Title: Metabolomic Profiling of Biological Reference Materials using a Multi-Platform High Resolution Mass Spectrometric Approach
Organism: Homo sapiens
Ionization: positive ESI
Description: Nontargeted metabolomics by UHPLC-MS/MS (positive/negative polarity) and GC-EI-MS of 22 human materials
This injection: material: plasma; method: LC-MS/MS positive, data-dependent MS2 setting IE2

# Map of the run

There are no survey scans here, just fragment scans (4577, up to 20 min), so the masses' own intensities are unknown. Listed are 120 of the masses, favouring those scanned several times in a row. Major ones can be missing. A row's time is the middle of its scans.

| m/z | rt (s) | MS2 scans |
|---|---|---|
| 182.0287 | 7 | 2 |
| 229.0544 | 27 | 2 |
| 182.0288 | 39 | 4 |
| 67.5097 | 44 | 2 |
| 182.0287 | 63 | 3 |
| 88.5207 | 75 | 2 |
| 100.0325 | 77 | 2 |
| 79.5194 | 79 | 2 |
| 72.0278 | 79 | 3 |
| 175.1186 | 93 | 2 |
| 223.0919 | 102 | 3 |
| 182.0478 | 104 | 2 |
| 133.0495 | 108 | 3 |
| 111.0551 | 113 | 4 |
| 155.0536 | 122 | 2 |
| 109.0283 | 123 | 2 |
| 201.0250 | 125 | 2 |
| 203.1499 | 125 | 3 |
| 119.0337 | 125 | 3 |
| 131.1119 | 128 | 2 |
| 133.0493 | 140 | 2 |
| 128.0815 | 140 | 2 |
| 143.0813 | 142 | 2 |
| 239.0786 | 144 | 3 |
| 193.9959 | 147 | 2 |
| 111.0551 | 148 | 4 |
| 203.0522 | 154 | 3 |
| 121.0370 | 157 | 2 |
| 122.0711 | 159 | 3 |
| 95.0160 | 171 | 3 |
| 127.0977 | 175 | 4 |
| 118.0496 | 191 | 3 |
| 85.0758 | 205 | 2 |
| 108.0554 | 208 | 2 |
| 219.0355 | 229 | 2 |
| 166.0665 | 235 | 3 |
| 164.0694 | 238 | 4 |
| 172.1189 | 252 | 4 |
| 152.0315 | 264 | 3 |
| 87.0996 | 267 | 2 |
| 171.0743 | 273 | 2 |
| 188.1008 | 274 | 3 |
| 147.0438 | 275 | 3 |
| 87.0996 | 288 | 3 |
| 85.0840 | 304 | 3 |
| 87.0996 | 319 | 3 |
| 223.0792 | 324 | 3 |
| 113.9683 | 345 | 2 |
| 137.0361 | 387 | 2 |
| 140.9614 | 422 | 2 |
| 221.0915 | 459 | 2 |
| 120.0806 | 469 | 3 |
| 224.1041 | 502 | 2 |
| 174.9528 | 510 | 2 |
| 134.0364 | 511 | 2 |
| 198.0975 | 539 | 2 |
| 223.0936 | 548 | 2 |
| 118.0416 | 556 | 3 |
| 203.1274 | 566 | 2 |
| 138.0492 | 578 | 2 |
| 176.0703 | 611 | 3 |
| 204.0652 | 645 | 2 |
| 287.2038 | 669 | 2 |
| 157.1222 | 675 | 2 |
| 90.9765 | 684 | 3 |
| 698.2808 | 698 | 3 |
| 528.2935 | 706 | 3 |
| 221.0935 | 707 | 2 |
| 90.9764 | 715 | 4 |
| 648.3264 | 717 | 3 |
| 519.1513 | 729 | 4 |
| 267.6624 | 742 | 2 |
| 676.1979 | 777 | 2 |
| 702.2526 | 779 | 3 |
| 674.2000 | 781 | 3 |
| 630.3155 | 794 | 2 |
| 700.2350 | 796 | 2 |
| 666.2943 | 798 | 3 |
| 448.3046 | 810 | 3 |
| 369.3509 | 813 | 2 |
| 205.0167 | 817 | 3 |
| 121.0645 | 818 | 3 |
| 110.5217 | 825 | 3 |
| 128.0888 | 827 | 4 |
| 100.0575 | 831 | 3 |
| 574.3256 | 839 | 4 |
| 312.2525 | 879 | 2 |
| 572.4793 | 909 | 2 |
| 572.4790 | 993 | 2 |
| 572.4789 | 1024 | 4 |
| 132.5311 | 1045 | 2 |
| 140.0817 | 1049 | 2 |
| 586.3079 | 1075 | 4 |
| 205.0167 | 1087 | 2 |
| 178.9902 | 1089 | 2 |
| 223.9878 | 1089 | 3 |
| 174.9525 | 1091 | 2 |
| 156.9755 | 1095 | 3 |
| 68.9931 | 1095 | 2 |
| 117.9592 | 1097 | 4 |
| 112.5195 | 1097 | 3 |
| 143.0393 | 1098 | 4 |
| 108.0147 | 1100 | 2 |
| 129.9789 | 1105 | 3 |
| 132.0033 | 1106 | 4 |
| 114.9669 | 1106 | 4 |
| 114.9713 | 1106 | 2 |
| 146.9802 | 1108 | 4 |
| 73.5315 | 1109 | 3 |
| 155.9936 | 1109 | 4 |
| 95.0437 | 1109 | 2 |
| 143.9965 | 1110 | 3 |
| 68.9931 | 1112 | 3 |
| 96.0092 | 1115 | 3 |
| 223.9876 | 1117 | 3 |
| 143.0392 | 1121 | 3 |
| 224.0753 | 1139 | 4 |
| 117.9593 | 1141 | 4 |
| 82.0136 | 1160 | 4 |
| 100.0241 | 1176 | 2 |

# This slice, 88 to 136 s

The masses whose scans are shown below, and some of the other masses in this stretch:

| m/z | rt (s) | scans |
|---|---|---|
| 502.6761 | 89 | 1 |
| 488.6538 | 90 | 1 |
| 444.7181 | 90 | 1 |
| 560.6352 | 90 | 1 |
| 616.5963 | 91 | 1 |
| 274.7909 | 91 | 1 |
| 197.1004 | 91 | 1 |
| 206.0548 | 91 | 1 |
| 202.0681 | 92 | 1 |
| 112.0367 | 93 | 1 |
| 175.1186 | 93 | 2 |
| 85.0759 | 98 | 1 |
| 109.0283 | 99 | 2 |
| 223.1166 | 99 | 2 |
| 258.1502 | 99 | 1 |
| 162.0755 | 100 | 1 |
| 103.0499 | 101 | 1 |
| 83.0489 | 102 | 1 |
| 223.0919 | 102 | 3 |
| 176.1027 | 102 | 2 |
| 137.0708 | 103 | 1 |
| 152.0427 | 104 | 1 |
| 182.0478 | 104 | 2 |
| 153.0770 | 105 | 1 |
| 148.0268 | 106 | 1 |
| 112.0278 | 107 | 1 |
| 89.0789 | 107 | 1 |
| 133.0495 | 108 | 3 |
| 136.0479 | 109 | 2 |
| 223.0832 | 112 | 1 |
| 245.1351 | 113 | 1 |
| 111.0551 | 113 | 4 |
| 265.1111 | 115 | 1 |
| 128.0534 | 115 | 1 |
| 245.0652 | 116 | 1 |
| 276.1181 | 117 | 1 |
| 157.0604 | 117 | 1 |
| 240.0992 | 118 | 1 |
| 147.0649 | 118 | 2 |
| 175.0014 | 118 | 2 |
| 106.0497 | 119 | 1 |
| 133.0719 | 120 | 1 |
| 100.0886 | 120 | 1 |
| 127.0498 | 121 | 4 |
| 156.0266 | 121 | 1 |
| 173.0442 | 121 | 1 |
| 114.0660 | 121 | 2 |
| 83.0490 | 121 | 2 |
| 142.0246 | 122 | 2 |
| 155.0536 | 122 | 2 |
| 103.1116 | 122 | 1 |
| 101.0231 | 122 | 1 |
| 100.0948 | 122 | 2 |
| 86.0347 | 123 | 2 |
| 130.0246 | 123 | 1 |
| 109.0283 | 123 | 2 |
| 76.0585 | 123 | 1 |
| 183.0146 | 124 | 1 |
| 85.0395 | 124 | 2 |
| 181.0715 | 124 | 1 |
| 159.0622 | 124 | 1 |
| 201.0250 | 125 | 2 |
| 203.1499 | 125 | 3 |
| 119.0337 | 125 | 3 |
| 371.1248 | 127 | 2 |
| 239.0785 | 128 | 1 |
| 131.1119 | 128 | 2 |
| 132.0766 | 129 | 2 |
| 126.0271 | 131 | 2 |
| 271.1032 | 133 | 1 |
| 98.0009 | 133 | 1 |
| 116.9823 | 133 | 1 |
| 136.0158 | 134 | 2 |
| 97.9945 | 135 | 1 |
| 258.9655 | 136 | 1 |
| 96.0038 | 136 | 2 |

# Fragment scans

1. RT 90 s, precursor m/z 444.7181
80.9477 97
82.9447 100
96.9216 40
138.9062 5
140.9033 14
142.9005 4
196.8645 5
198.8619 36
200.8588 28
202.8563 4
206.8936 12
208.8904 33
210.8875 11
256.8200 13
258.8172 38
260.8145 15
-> Reads as inorganic or metal-containing ion. Estimated probability 0.80.

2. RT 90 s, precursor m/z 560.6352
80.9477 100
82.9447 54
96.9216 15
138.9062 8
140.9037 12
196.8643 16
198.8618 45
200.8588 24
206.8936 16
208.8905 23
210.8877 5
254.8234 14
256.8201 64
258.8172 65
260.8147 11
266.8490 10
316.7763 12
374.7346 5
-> Reads as inorganic or metal-containing ion. Estimated probability 0.80.

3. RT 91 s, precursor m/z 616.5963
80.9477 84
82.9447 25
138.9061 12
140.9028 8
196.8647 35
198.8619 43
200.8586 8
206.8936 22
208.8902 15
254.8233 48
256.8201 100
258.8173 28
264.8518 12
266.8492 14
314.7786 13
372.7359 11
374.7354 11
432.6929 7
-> Reads as inorganic or metal-containing ion. Estimated probability 0.80.

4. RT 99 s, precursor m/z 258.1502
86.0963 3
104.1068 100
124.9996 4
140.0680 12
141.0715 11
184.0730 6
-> Ion formula probably C10H22N2NaO4+. What was isolated is the M+1 isotope of that ion. Estimated probability 0.81.

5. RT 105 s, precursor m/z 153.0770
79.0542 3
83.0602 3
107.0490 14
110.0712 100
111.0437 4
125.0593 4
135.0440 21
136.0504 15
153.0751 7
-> C6H9N4O+; most likely C6H8N4O as [M+H]+. No structure assigned. Estimated probability 0.71.
Chance of each structure for C6H8N4O [M+H]+:
  pyrazin-2-ylmethylurea, NC(=O)NCc1cnccn1: 22%
  not listed: 78%
Fragment ions:
  153.0751 = C6H9N4O+ precursor
  136.0504 = C6H6N3O+ loss of NH3
  110.0712 = C5H8N3+ loss of HNCO

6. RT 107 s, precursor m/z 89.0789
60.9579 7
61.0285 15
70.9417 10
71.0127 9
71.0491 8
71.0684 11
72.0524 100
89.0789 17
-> Composition C4H10NO+; not identified further. What was isolated is the M+1 isotope of that ion.

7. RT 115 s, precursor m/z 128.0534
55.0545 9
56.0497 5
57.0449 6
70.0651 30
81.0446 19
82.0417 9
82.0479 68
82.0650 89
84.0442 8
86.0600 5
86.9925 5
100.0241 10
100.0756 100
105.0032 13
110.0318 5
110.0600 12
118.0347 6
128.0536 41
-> Mass differences fit CH2O2 to 82.0479. Low-mass fragments fit 82.0650 C5H8N+, 70.0651 C4H8N+, 55.0545 C4H7+. Possible markers: 70.0651 (proline immonium).

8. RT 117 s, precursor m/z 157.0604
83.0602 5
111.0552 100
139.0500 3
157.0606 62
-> Likely O=C(O)C(O)Cc1c[nH]cn1 (C6H8N2O3, [M+H]+). Estimated probability 0.79. Class: Azoles.
Chance of each structure for C6H8N2O3 [M+H]+:
  O=C(O)C(O)Cc1c[nH]cn1: 79%
  not listed: 21%
Fragment ions:
  157.0606 = C6H9N2O3+ precursor
  111.0552 = C5H7N2O+ loss of CH2O2
  83.0602 = C4H7N2+ from *Cc1c[nH]cn1

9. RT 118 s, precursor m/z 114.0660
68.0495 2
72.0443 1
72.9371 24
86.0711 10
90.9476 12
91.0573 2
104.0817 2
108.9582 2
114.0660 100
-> Composition C4H8N3O+; not identified further. This scan alone may not settle the call.

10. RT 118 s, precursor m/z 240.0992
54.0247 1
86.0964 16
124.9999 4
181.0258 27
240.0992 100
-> Tentatively C[N+](C)(C)CCOP(=O)(O)OCCC=O or a related isomer (C8H19NO5P, [M]+). Estimated probability 0.50.
Fragment ions:
  240.0992 = C8H19NO5P+ precursor
  181.0258 = C5H10O5P+ loss of C3H9N
  124.9999 = C2H6O4P+
  86.0964 = C5H12N+

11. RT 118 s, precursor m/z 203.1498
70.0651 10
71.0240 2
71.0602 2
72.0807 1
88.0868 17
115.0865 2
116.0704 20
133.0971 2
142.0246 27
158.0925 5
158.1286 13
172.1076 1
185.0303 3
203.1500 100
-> Composition C8H19N4O2+; not identified further. Estimated probability 1.00. Class: Carboxylic acids and derivatives.
Fragment ions:
  203.1500 = C8H19N4O2+ precursor
  172.1076 = C7H14N3O2+ loss of CH5N
  158.1286 = C7H16N3O+ loss of CH3NO
  158.0925 = C6H12N3O2+ loss of C2H7N
  133.0971 = C5H13N2O2+ loss of C3H6N2
  116.0704 = C5H10NO2+ loss of C3H9N3
  115.0865 = C5H11N2O+ loss of C3H8N2O
  88.0868 = C3H10N3+
  72.0807 = C4H10N+
  71.0602 = C3H7N2+
  71.0240 = C2H3N2O+
  70.0651 = C4H8N+

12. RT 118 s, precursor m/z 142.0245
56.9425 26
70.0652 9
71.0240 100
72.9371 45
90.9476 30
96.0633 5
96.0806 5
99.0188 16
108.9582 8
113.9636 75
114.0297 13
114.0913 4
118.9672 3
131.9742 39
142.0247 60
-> Reads as inorganic or metal-containing ion. Estimated probability 0.80.

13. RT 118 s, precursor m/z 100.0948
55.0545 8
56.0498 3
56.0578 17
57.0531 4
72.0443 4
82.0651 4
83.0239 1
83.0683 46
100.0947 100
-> Composition C5H11N2+; not identified further. What was isolated is the M+1 isotope of that ion.

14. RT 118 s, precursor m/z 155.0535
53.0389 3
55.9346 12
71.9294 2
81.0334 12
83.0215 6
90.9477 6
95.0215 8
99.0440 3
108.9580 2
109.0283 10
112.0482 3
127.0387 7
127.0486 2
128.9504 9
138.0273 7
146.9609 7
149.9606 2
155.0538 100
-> Composition C3H8N4NaO2+; not identified further.

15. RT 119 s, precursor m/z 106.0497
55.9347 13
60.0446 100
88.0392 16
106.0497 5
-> Likely SERINE, NC(CO)C(=O)O (C3H7NO3, [M+H]+). Estimated probability 0.81.
Chance of each structure for C3H7NO3 [M+H]+:
  SERINE, NC(CO)C(=O)O: 81%
  not listed: 19%
Fragment ions:
  106.0497 = C3H8NO3+ precursor
  88.0392 = C3H6NO2+ loss of H2O
  60.0446 = C2H6NO+ loss of CH2O2

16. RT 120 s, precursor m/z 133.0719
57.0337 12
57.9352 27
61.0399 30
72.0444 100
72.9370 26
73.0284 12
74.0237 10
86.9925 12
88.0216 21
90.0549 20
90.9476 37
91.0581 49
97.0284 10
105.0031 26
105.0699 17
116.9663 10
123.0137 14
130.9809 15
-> Ion formula probably C3H9N4O2+.

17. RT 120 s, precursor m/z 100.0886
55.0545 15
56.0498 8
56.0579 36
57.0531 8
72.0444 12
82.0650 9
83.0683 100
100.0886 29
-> Low-mass fragments fit 56.0498 C3H6N+, 55.0545 C4H7+.

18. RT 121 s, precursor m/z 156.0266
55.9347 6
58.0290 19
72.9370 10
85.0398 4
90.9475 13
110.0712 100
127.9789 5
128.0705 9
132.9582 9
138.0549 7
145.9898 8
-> Ion formula probably C4H7NNaO4+. Another ion of the same compound would help confirm this. Some main peaks are unassigned, so the spectrum may be mixed.

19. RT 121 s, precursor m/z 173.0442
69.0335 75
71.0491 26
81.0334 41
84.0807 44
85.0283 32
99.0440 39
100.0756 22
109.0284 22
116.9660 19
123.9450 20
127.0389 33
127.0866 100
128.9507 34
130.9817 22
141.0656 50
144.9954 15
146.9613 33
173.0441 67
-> Mass differences fit CH2O2 to 127.0389, CH2O2 + H2O to 109.0284, C2H2O3 to 99.0440. Low-mass fragments fit 127.0389 C6H7O3+, 109.0284 C6H5O2+, 99.0440 C5H7O2+, 85.0283 C4H5O2+, 81.0334 C5H5O+, 71.0491 C4H7O+, 69.0335 C4H5O+.

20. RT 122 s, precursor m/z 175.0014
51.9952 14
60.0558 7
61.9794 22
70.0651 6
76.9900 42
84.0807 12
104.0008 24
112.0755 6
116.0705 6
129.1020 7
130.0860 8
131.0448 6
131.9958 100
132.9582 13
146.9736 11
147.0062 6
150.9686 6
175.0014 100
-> Mass differences fit HNCO to 131.9958. Candidate ion formulas, none certain: C4H4ClN4O2+, score 0.33.

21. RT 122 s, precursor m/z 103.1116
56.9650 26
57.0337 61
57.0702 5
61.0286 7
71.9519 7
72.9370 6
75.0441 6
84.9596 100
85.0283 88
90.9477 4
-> C6H15O+; most likely C6H14O as [M+H]+. No structure assigned. Some main peaks are unassigned, so the spectrum may be mixed.

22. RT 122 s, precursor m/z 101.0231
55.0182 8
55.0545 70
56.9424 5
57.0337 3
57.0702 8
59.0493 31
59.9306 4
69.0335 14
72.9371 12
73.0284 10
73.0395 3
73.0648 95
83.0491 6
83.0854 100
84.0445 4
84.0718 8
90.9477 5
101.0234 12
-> Ion formula probably C4H5O3+. Some main peaks are unassigned, so the spectrum may be mixed.

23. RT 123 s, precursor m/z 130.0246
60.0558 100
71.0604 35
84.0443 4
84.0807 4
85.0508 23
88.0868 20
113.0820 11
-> Ion formula probably C3H4N3O3+. This scan alone may not settle the call. Some main peaks are unassigned, so the spectrum may be mixed.

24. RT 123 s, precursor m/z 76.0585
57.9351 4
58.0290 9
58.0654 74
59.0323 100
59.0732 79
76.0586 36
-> Composition C2H7N2O+; not identified further. What was isolated is the M+1 isotope of that ion.

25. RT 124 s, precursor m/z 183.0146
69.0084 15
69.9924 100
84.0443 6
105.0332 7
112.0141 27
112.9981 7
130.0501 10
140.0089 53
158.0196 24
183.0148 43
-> Ion formula probably C5H3N4O4+. Another ion of the same compound would help confirm this. Estimated probability 0.83.
Fragment ions:
  183.0148 = C5H3N4O4+ precursor
  140.0089 = C4H2N3O3+ loss of HNCO
  112.9981 = C3HN2O3+ loss of C2H2N2O
  112.0141 = C3H2N3O2+ loss of C2HNO2
  69.9924 = C2NO2+
  69.0084 = C2HN2O+

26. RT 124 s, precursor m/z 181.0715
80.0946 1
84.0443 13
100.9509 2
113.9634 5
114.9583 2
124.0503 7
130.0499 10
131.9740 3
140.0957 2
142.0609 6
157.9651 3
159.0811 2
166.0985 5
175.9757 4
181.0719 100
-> C7H9N4O2+; most likely C7H8N4O2 as [M+H]+. No structure assigned.

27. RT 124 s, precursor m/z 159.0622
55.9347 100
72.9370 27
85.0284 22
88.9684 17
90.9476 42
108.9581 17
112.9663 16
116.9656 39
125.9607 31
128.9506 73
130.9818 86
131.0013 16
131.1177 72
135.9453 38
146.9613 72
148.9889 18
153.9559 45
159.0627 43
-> Low-mass fragments fit 85.0284 C4H5O2+.

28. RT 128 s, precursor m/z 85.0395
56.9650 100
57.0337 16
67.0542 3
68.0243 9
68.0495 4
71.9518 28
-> Ion formula probably C3H5N2O+. Possibly formed in the source.

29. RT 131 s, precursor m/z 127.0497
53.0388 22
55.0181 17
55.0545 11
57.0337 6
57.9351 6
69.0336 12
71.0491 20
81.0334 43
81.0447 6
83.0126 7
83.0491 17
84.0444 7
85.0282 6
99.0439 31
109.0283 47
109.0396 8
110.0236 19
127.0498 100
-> C5H7N2O2+; most likely C5H6N2O2 as [M+H]+. No structure assigned.

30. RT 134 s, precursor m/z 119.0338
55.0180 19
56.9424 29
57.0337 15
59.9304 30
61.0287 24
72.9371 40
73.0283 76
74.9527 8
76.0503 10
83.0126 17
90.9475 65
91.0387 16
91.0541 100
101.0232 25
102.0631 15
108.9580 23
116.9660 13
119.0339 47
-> C4H7O4+; most likely C4H6O4 as [M+H]+. No structure assigned.

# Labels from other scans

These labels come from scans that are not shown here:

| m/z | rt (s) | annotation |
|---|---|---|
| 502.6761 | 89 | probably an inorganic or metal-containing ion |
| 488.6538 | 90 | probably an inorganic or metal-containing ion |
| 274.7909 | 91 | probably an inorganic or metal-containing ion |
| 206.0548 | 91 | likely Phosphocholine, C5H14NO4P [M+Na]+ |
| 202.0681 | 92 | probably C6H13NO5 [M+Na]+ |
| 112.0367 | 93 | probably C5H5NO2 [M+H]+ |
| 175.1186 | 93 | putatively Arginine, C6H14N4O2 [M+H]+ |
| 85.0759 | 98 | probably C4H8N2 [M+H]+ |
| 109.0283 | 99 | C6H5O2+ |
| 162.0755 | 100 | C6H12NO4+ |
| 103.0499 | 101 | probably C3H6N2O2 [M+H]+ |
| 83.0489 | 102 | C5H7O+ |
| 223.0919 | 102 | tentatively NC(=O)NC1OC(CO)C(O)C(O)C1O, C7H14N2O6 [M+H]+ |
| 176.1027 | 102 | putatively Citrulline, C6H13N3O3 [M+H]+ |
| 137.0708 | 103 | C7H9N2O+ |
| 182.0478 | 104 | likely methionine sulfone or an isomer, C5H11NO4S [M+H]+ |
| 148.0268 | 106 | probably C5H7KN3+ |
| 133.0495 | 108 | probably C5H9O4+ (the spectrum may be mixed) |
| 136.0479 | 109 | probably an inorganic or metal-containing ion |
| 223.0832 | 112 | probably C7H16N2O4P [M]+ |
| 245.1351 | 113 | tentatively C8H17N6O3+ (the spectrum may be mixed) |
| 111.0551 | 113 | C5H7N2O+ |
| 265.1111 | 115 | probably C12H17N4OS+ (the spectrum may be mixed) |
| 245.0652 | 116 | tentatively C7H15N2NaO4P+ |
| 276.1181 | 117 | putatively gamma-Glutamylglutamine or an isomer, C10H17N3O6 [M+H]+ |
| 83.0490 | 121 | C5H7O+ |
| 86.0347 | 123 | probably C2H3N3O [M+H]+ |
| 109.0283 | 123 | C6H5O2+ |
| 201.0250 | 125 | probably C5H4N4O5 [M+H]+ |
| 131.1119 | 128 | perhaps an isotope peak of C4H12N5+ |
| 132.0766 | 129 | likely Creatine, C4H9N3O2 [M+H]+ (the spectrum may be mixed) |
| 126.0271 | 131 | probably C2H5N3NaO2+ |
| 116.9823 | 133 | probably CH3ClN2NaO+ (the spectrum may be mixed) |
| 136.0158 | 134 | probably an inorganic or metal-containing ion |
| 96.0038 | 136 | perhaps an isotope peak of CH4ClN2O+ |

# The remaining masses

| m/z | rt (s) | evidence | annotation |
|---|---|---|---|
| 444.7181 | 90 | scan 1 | probably an inorganic or metal-containing ion |
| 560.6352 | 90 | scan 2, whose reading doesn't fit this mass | unknown |
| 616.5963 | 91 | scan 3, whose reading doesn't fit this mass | unknown |
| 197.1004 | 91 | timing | probably [M+Na]+ of the molecule that gives 175.1186 (putatively Arginine) |
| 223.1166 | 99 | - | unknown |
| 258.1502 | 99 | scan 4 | perhaps an isotope peak of C10H22N2NaO4+ |
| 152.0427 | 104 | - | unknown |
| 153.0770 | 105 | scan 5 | probably C6H8N4O [M+H]+ |
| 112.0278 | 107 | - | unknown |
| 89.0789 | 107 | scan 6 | perhaps an isotope peak of C4H10NO+ |
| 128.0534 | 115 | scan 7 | unknown |
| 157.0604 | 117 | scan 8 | likely O=C(O)C(O)Cc1c[nH]cn1, C6H8N2O3 [M+H]+ |
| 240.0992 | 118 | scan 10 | tentatively C[N+](C)(C)CCOP(=O)(O)OCCC=O or an isomer, C8H19NO5P [M]+ |
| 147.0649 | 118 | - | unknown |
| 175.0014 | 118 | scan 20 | unknown |
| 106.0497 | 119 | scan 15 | likely SERINE, C3H7NO3 [M+H]+ |
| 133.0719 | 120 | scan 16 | tentatively C3H9N4O2+ |
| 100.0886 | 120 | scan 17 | unknown |
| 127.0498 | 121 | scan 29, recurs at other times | probably C5H6N2O2 [M+H]+ (perhaps background, or a peak's tail) |
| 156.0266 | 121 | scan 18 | tentatively C4H7NNaO4+ (the spectrum may be mixed) |
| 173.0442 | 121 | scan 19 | unknown |
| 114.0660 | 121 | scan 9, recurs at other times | probably C4H8N3O+ (perhaps background, or a peak's tail) |
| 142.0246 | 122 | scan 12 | probably an inorganic or metal-containing ion |
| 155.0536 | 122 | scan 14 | probably C3H8N4NaO2+ |
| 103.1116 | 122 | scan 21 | probably C6H14O [M+H]+ (the spectrum may be mixed) |
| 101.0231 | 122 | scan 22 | tentatively C4H5O3+ (the spectrum may be mixed) |
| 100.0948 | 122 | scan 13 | perhaps an isotope peak of C5H11N2+ |
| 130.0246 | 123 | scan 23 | tentatively C3H4N3O3+ (the spectrum may be mixed) |
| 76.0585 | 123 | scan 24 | perhaps an isotope peak of C2H7N2O+ |
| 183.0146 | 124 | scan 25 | tentatively C5H3N4O4+ |
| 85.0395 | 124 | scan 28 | tentatively C3H5N2O+ |
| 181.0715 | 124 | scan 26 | probably C7H8N4O2 [M+H]+ |
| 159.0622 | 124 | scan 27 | unknown |
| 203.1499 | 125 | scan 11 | C8H19N4O2+ |
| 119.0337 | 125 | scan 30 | probably C4H6O4 [M+H]+ |
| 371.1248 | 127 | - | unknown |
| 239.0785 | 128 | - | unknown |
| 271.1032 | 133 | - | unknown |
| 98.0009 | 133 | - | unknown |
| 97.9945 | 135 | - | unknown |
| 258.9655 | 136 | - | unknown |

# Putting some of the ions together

- At 93 s, 2 masses probably come from one molecule, putatively Arginine (C6H14N4O2): 175.1186 [M+H]+ and 197.1004 [M+Na]+.